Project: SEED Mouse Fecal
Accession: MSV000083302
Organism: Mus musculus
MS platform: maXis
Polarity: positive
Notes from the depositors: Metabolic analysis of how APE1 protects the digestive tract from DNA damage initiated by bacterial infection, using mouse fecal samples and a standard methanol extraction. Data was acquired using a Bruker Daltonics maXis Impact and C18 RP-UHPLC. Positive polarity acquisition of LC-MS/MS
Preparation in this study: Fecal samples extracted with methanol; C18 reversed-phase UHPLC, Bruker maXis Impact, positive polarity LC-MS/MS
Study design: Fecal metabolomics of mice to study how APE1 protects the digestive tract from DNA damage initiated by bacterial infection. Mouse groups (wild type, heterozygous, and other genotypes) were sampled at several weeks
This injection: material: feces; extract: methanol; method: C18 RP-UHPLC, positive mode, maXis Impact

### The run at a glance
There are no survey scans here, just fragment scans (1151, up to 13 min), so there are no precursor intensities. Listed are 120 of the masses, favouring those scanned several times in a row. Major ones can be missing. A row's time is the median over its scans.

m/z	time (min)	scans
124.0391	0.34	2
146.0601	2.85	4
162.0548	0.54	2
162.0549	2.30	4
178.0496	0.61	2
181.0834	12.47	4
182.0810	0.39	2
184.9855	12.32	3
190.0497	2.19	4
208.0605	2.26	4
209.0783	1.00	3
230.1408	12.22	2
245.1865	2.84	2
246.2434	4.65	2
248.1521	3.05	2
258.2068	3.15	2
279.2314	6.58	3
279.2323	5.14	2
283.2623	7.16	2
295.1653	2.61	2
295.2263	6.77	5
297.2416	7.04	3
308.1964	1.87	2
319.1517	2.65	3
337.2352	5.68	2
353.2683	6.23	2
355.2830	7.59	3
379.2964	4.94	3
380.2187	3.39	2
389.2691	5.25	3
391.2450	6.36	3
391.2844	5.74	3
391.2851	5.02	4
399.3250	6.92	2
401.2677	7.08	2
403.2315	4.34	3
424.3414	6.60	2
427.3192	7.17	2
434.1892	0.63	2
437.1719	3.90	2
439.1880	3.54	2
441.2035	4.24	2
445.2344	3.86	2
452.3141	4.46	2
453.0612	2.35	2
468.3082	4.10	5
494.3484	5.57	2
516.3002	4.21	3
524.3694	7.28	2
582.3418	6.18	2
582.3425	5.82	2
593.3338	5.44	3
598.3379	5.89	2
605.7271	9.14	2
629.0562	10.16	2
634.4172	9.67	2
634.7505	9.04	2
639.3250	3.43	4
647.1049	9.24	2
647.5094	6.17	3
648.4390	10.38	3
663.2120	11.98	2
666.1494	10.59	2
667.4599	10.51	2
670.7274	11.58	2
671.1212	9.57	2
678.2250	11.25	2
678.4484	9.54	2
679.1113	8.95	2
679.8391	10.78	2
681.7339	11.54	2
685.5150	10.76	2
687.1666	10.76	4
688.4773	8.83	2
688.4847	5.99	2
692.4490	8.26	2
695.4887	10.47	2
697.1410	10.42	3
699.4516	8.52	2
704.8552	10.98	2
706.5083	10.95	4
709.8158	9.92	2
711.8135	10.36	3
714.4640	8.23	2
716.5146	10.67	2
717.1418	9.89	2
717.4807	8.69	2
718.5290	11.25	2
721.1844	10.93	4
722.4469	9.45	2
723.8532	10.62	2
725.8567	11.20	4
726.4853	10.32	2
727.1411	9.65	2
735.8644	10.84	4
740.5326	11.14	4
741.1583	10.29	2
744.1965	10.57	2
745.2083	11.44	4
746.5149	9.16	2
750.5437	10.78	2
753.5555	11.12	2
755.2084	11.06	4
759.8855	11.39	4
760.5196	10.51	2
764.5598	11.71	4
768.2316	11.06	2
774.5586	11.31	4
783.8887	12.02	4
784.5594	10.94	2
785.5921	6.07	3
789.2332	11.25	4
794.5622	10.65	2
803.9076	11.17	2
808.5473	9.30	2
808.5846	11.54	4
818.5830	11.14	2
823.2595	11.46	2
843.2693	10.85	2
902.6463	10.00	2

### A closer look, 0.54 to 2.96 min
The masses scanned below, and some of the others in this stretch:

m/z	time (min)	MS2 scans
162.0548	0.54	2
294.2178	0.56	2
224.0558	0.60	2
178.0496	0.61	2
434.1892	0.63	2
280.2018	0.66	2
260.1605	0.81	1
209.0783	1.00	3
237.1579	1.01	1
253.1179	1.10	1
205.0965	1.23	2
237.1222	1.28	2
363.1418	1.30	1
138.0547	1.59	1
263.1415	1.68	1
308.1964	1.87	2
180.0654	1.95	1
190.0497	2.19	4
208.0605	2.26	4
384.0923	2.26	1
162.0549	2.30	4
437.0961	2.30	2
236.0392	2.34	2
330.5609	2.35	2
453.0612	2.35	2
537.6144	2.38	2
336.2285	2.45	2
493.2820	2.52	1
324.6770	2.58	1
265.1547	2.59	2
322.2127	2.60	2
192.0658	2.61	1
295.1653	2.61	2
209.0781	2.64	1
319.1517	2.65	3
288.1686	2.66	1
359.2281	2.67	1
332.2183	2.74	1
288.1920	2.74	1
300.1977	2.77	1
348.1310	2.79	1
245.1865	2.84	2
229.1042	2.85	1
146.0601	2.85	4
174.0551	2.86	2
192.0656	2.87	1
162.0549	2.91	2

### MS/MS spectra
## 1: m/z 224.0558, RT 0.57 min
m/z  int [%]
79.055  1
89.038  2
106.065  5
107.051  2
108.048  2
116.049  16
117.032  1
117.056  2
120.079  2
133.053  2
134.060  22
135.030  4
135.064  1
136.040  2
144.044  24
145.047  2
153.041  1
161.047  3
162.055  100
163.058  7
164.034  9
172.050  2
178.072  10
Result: Likely formula C10H9NO5 ([M+H]+, ion C10H10NO5+). A better scan would help confirm this. Estimated probability 0.79.
Peak formulas, by exact mass:
- 106.065: C7H8N+
- 116.049: C8H6N+
- 134.060: C8H8NO+
- 144.044: C9H6NO+
- 162.055: C9H8NO2+
- 164.034: C8H6NO3+
Structure candidates for C10H9NO5 [M+H]+, most likely first:
- 2,3-dihydro-3,5-dihydroxy-2-oxo-3-indoleacetic acid, O=C(O)CC1(O)C(=O)Nc2ccc(O)cc21 37%
- not listed 63%

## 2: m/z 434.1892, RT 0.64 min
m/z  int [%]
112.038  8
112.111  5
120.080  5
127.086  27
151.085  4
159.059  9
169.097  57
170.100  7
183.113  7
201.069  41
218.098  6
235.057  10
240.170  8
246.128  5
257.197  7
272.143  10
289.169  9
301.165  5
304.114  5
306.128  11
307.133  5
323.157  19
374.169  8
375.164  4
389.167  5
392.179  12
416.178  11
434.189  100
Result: Likely formula C17H31N5O4S2 ([M+H]+, ion C17H32N5O4S2+). Estimated probability 0.84.
Peak formulas, by exact mass:
- 112.038: C5H6NO2+
- 112.111: C7H14N+
- 120.080: C8H10N+
- 127.086: C6H11N2O+
- 159.059: C6H11N2OS+
- 169.097: C8H13N2O2+
- 183.113: C9H15N2O2+
- 218.098: C13H16NS+
- 240.170: C12H22N3O2+
- 257.197: C12H25N4O2+
- 272.143: C12H22N3O2S+
- 289.169: C12H25N4O2S+
- 304.114: C12H22N3O2S2+
- 323.157: C12H27N4O2S2+
- 374.169: C15H28N5O2S2+
- 389.167: C16H29N4O3S2+
- 392.179: C15H30N5O3S2+
- 416.178: C17H30N5O3S2+
- 434.189: C17H32N5O4S2+ (precursor)

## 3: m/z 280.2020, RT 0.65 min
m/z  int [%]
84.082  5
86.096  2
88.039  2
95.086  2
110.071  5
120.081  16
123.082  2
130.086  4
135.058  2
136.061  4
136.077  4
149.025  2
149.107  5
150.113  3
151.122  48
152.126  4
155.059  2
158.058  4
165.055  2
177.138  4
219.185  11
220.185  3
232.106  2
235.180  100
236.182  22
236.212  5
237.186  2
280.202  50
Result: Ion formula C15H26N3O2+; adduct and structure open. A better scan would help confirm this. Estimated probability 0.97.
Peak formulas, by exact mass:
- 84.082: C5H10N+
- 110.071: C5H8N3+
- 120.081: C8H10N+
- 149.107: C9H13N2+
- 151.122: C9H15N2+
- 177.138: C11H17N2+
- 219.185: C14H23N2+
- 235.180: C14H23N2O+
- 236.212: C14H26N3+
- 280.202: C15H26N3O2+ (precursor)

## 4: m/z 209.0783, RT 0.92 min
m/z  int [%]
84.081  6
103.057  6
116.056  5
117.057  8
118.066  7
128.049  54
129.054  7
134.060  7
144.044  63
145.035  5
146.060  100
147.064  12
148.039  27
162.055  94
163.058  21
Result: No confident match or formula.

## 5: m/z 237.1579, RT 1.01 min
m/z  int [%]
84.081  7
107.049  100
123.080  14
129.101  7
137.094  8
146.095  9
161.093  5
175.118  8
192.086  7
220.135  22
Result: Ion formula probably C13H21N2O2+. A better scan would help confirm this. Estimated probability 0.54.
Peak formulas, by exact mass:
- 84.081: C5H10N+
- 107.049: C7H7O+
- 123.080: C8H11O+
- 129.101: C6H13N2O+
- 146.095: C10H12N+
Structure candidates for C13H20N2O2 [M+H]+, most likely first:
- N-(4-aminobutyl)-3-(4-hydroxyphenyl)propanimidic acid, NCCCCNC(=O)CCc1ccc(O)cc1 24%
- not listed 76%

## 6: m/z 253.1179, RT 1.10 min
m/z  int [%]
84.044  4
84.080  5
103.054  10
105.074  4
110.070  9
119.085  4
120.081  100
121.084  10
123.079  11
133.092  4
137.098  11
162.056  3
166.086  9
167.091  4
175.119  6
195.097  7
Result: Likely formula C12H16N2O4 ([M+H]+, ion C12H17N2O4+). Estimated probability 0.88.
Peak formulas, by exact mass:
- 84.080: C5H10N+
- 103.054: C8H7+
- 119.085: C9H11+
- 120.081: C8H10N+
- 123.079: C8H11O+
- 166.086: C9H12NO2+
Structure candidates for C12H16N2O4 [M+H]+, most likely first:
- Ser-phe, NC(CO)C(=O)NC(Cc1ccccc1)C(=O)O 7%
- H-Phe-Ser-OH, NC(Cc1ccccc1)C(=O)NC(CO)C(=O)O 5%
- not listed 88%

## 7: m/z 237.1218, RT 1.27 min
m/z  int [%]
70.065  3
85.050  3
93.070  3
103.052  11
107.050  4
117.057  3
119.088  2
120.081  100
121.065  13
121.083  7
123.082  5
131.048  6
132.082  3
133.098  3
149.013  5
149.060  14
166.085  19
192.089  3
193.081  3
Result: Small ions: 120.081 C8H10N+. Formula candidates: C12H17N2O3+, score 0.35. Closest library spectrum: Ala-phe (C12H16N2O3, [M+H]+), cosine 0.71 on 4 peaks; too weak to name it.

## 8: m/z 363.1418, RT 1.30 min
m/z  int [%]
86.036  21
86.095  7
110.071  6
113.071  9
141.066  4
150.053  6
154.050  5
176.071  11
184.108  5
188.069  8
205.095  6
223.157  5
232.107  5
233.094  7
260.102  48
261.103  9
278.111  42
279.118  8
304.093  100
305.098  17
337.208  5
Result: Small ions: 113.071 C5H9N2O+, 86.095 C5H12N+. Formula candidates: C15H19N6O5+, score 0.09.

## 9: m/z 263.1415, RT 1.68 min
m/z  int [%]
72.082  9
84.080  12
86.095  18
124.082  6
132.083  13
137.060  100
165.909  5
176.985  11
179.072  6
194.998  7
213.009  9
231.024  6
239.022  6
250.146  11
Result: Likely formula C11H22N2O3S ([M+H]+, ion C11H23N2O3S+). A better scan would help confirm this. Estimated probability 0.89.
Peak formulas, by exact mass:
- 72.082: C4H10N+
- 84.080: C5H10N+
- 86.095: C5H12N+
- 137.060: C8H9O2+
- 179.072: C7H15O3S+

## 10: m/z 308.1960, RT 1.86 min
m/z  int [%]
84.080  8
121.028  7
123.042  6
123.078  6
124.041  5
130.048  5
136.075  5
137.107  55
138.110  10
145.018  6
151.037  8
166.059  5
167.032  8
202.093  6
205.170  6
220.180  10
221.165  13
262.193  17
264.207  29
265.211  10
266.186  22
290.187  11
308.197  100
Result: Likely formula C16H25N3O3 ([M+H]+, ion C16H26N3O3+). A better scan would help confirm this. Estimated probability 0.70.
Peak formulas, by exact mass:
- 84.080: C5H10N+
- 121.028: C7H5O2+
- 136.075: C8H10NO+
- 137.107: C8H13N2+
- 205.170: C13H21N2+
- 220.180: C13H22N3+
- 221.165: C13H21N2O+
- 262.193: C15H24N3O+
- 264.207: C15H26N3O+
- 266.186: C14H24N3O2+
- 290.187: C16H24N3O2+
- 308.197: C16H26N3O3+ (precursor)

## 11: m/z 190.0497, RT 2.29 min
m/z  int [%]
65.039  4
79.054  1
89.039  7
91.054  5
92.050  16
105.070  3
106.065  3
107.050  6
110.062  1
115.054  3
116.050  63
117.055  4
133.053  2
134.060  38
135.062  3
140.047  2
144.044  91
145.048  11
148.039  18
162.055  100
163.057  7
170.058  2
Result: Ion formula C10H8NO3+; adduct and structure open. Estimated probability 1.00.
Peak formulas, by exact mass:
- 89.039: C7H5+
- 91.054: C7H7+
- 92.050: C6H6N+
- 107.050: C7H7O+
- 116.050: C8H6N+
- 134.060: C8H8NO+
- 144.044: C9H6NO+
- 148.039: C8H6NO2+
- 162.055: C9H8NO2+

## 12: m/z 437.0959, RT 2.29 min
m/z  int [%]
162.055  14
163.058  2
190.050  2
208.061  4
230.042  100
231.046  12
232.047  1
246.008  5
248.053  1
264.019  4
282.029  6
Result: Ion formula probably C20H18N2NaO8+. Estimated probability 0.87.
Peak formulas, by exact mass:
- 162.055: C9H8NO2+
- 230.042: C10H9NNaO4+

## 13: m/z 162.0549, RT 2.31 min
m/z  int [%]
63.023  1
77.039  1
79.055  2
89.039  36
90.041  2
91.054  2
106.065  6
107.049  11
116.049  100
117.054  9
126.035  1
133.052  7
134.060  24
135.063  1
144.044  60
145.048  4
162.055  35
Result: Ion formula C9H8NO2+; adduct and structure open. Estimated probability 1.00.
Peak formulas, by exact mass:
- 89.039: C7H5+
- 106.065: C7H8N+
- 107.049: C7H7O+
- 116.049: C8H6N+
- 134.060: C8H8NO+
- 144.044: C9H6NO+
- 162.055: C9H8NO2+ (precursor)

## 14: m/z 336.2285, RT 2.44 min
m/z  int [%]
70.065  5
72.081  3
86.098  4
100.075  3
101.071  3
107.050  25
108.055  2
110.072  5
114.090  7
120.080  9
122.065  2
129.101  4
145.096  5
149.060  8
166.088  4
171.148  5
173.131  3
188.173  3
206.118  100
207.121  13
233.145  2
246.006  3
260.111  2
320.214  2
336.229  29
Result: Likely formula C18H29N3O3 ([M+H]+, ion C18H30N3O3+). Estimated probability 0.96. Class: Phenols.
Peak formulas, by exact mass:
- 70.065: C4H8N+
- 107.050: C7H7O+
- 110.072: C5H8N3+
- 114.090: C6H12NO+
- 120.080: C8H10N+
- 149.060: C9H9O2+
- 171.148: C9H19N2O+
- 206.118: C12H16NO2+
- 336.229: C18H30N3O3+ (precursor)
Structure candidates for C18H29N3O3 [M+H]+, most likely first:
- CC(=O)NCCCCNCCCNC(=O)CCc1ccc(O)cc1 (in silico) 22%
- not listed 78%

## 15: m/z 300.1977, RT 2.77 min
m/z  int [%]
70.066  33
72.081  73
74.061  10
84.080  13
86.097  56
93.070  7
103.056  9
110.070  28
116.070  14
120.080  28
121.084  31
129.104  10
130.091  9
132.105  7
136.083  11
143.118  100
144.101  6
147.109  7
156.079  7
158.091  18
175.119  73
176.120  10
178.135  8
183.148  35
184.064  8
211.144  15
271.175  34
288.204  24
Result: Small ions: 120.080 C8H10N+, 116.070 C5H10NO2+, 93.070 C7H9+, 86.097 C5H12N+, 84.080 C5H10N+, 74.061 C3H8NO+, 72.081 C4H10N+, 70.066 C4H8N+.

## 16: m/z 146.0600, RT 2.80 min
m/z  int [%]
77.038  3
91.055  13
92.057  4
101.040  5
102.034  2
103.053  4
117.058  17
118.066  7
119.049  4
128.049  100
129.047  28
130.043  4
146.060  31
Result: Ion formula C9H8NO+; adduct and structure open. Estimated probability 1.00. Class: Isoquinolines and derivatives. Possibly formed in the source.
Peak formulas, by exact mass:
- 91.055: C7H7+
- 118.066: C8H8N+
- 128.049: C9H6N+
- 146.060: C9H8NO+ (precursor)

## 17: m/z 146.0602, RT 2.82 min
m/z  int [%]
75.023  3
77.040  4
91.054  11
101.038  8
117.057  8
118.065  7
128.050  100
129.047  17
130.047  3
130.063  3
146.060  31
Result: Ion formula C9H8NO+; adduct and structure open. Possibly formed in the source. Estimated probability 1.00.
Peak formulas, by exact mass:
- 77.040: C6H5+
- 91.054: C7H7+
- 101.038: C8H5+
- 118.065: C8H8N+
- 128.050: C9H6N+
- 146.060: C9H8NO+ (precursor)

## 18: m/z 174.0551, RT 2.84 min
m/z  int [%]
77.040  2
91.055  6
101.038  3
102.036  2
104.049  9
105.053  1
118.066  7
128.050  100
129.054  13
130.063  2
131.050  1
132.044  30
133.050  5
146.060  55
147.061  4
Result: Level 3: related to the [M+H]+ ion of (2-oxo-2,3-dihydro-1H-indol-3-yl)acetic acid, O=C(O)CC1C(=O)Nc2ccccc21, with -H2O (-18.0106 Da). Ion formula C10H8NO2+. Most simply water lost: an anhydro form, or an in-source dehydration ion of the same compound, position undetermined. The link is tentative.
Peak formulas, by exact mass:
- 77.040: C6H5+
- 91.055: C7H7+
- 101.038: C8H5+
- 104.049: C7H6N+
- 118.066: C8H8N+
- 128.050: C9H6N+
- 132.044: C8H6NO+
- 146.060: C9H8NO+

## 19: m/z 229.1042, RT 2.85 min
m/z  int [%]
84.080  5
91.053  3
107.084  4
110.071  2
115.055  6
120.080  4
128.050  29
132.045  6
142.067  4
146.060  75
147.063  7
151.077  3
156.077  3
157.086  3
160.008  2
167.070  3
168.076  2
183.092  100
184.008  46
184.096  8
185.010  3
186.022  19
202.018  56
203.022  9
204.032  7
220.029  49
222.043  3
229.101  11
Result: Probably not a sample metabolite as such: calcium adduct ion, CaC9H21N2S+. Estimated probability 0.55.

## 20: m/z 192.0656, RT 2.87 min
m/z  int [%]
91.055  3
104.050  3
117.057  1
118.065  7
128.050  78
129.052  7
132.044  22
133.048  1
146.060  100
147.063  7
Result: Neutral formula C10H9NO3 ([M+H]+); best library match (2-oxo-2,3-dihydro-1H-indol-3-yl)acetic acid, SMILES O=C(O)CC1C(=O)Nc2ccccc21. Alternative with the same formula: 2-oxo-1,2,3,4-tetrahydroquinoline-4-carboxylic acid (O=C1CC(C(=O)O)c2ccccc2N1).
Peak formulas, by exact mass:
- 91.055: C7H7+
- 104.050: C7H6N+
- 118.065: C8H8N+
- 128.050: C9H6N+
- 132.044: C8H6NO+
- 146.060: C9H8NO+

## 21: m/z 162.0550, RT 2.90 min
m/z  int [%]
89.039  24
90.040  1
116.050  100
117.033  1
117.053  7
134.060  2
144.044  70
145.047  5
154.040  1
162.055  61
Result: Likely formula C9H7NO2 ([M+H]+, ion C9H8NO2+). Estimated probability 0.99.
Peak formulas, by exact mass:
- 89.039: C7H5+
- 116.050: C8H6N+
- 144.044: C9H6NO+
- 162.055: C9H8NO2+ (precursor)

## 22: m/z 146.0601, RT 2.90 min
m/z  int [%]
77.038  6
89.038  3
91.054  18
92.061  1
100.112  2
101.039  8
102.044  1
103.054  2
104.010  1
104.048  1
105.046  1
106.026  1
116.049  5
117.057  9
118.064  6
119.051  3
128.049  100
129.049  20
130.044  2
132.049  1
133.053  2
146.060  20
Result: Ion formula C9H8NO+; adduct and structure open. Possibly formed in the source. Estimated probability 1.00.
Peak formulas, by exact mass:
- 77.038: C6H5+
- 91.054: C7H7+
- 101.039: C8H5+
- 116.049: C8H6N+
- 118.064: C8H8N+
- 128.049: C9H6N+
- 146.060: C9H8NO+ (precursor)

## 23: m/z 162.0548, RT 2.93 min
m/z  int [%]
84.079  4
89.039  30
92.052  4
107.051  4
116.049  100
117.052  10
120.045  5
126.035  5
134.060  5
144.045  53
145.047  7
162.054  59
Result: Likely formula C9H7NO2 ([M+H]+, ion C9H8NO2+). Estimated probability 1.00. Class: Quinolines and derivatives.
Peak formulas, by exact mass:
- 89.039: C7H5+
- 116.049: C8H6N+
- 120.045: C7H6NO+
- 134.060: C8H8NO+
- 144.045: C9H6NO+
- 162.054: C9H8NO2+ (precursor)

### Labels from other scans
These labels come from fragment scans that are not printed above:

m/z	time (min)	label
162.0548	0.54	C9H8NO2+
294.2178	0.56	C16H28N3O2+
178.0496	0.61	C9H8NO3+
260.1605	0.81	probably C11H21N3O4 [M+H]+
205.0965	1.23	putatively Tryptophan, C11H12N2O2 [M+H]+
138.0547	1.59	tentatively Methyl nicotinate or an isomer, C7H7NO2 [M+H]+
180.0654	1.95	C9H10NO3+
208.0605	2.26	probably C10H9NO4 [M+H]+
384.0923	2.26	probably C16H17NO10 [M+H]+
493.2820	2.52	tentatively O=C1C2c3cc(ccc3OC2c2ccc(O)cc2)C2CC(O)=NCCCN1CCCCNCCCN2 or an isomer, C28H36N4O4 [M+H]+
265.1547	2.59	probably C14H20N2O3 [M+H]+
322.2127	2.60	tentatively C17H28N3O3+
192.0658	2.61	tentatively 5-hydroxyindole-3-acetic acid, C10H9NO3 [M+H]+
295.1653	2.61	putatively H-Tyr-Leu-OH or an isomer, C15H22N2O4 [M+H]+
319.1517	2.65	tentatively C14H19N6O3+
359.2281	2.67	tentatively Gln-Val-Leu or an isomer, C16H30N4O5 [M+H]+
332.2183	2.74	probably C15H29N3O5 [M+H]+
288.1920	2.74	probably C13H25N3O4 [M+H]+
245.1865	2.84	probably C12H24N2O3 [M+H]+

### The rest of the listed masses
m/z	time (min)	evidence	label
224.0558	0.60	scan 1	probably C10H9NO5 [M+H]+
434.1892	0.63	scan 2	probably C17H31N5O4S2 [M+H]+
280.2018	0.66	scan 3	probably C15H26N3O2+
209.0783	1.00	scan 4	not assigned
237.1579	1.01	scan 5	tentatively C13H21N2O2+
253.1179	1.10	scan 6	probably C12H16N2O4 [M+H]+
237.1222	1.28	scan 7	not assigned
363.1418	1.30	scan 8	not assigned
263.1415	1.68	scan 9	probably C11H22N2O3S [M+H]+
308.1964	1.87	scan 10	probably C16H25N3O3 [M+H]+
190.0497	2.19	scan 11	C10H8NO3+
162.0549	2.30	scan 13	C9H8NO2+
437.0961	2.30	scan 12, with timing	probably [2M+Na]+ of the molecule that gives 208.0605 (C10H9NO4)
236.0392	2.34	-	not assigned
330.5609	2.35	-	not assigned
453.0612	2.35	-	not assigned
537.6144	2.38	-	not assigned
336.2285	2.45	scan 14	probably C18H29N3O3 [M+H]+
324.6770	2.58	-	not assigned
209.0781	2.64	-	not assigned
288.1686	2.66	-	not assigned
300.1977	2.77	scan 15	not assigned
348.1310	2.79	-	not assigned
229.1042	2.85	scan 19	probably a calcium adduct ion
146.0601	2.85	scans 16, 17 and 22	C9H8NO+
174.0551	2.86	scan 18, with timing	probably [M+H-H2O]+ of the molecule that gives 192.0656 (putatively (2-oxo-2,3-dihydro-1H-indol-3-yl)acetic acid or an isomer)
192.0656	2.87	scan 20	putatively (2-oxo-2,3-dihydro-1H-indol-3-yl)acetic acid or an isomer, C10H9NO3 [M+H]+
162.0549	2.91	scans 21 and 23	probably C9H7NO2 [M+H]+

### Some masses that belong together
- At 2.26 min, 2 masses probably come from one molecule, C10H9NO4: 208.0605 [M+H]+ and 437.0961 [2M+Na]+.
- At 2.87 min, 2 masses probably come from one molecule, putatively (2-oxo-2,3-dihydro-1H-indol-3-yl)acetic acid or an isomer (C10H9NO3): 192.0656 [M+H]+ and 174.0551 [M+H-H2O]+.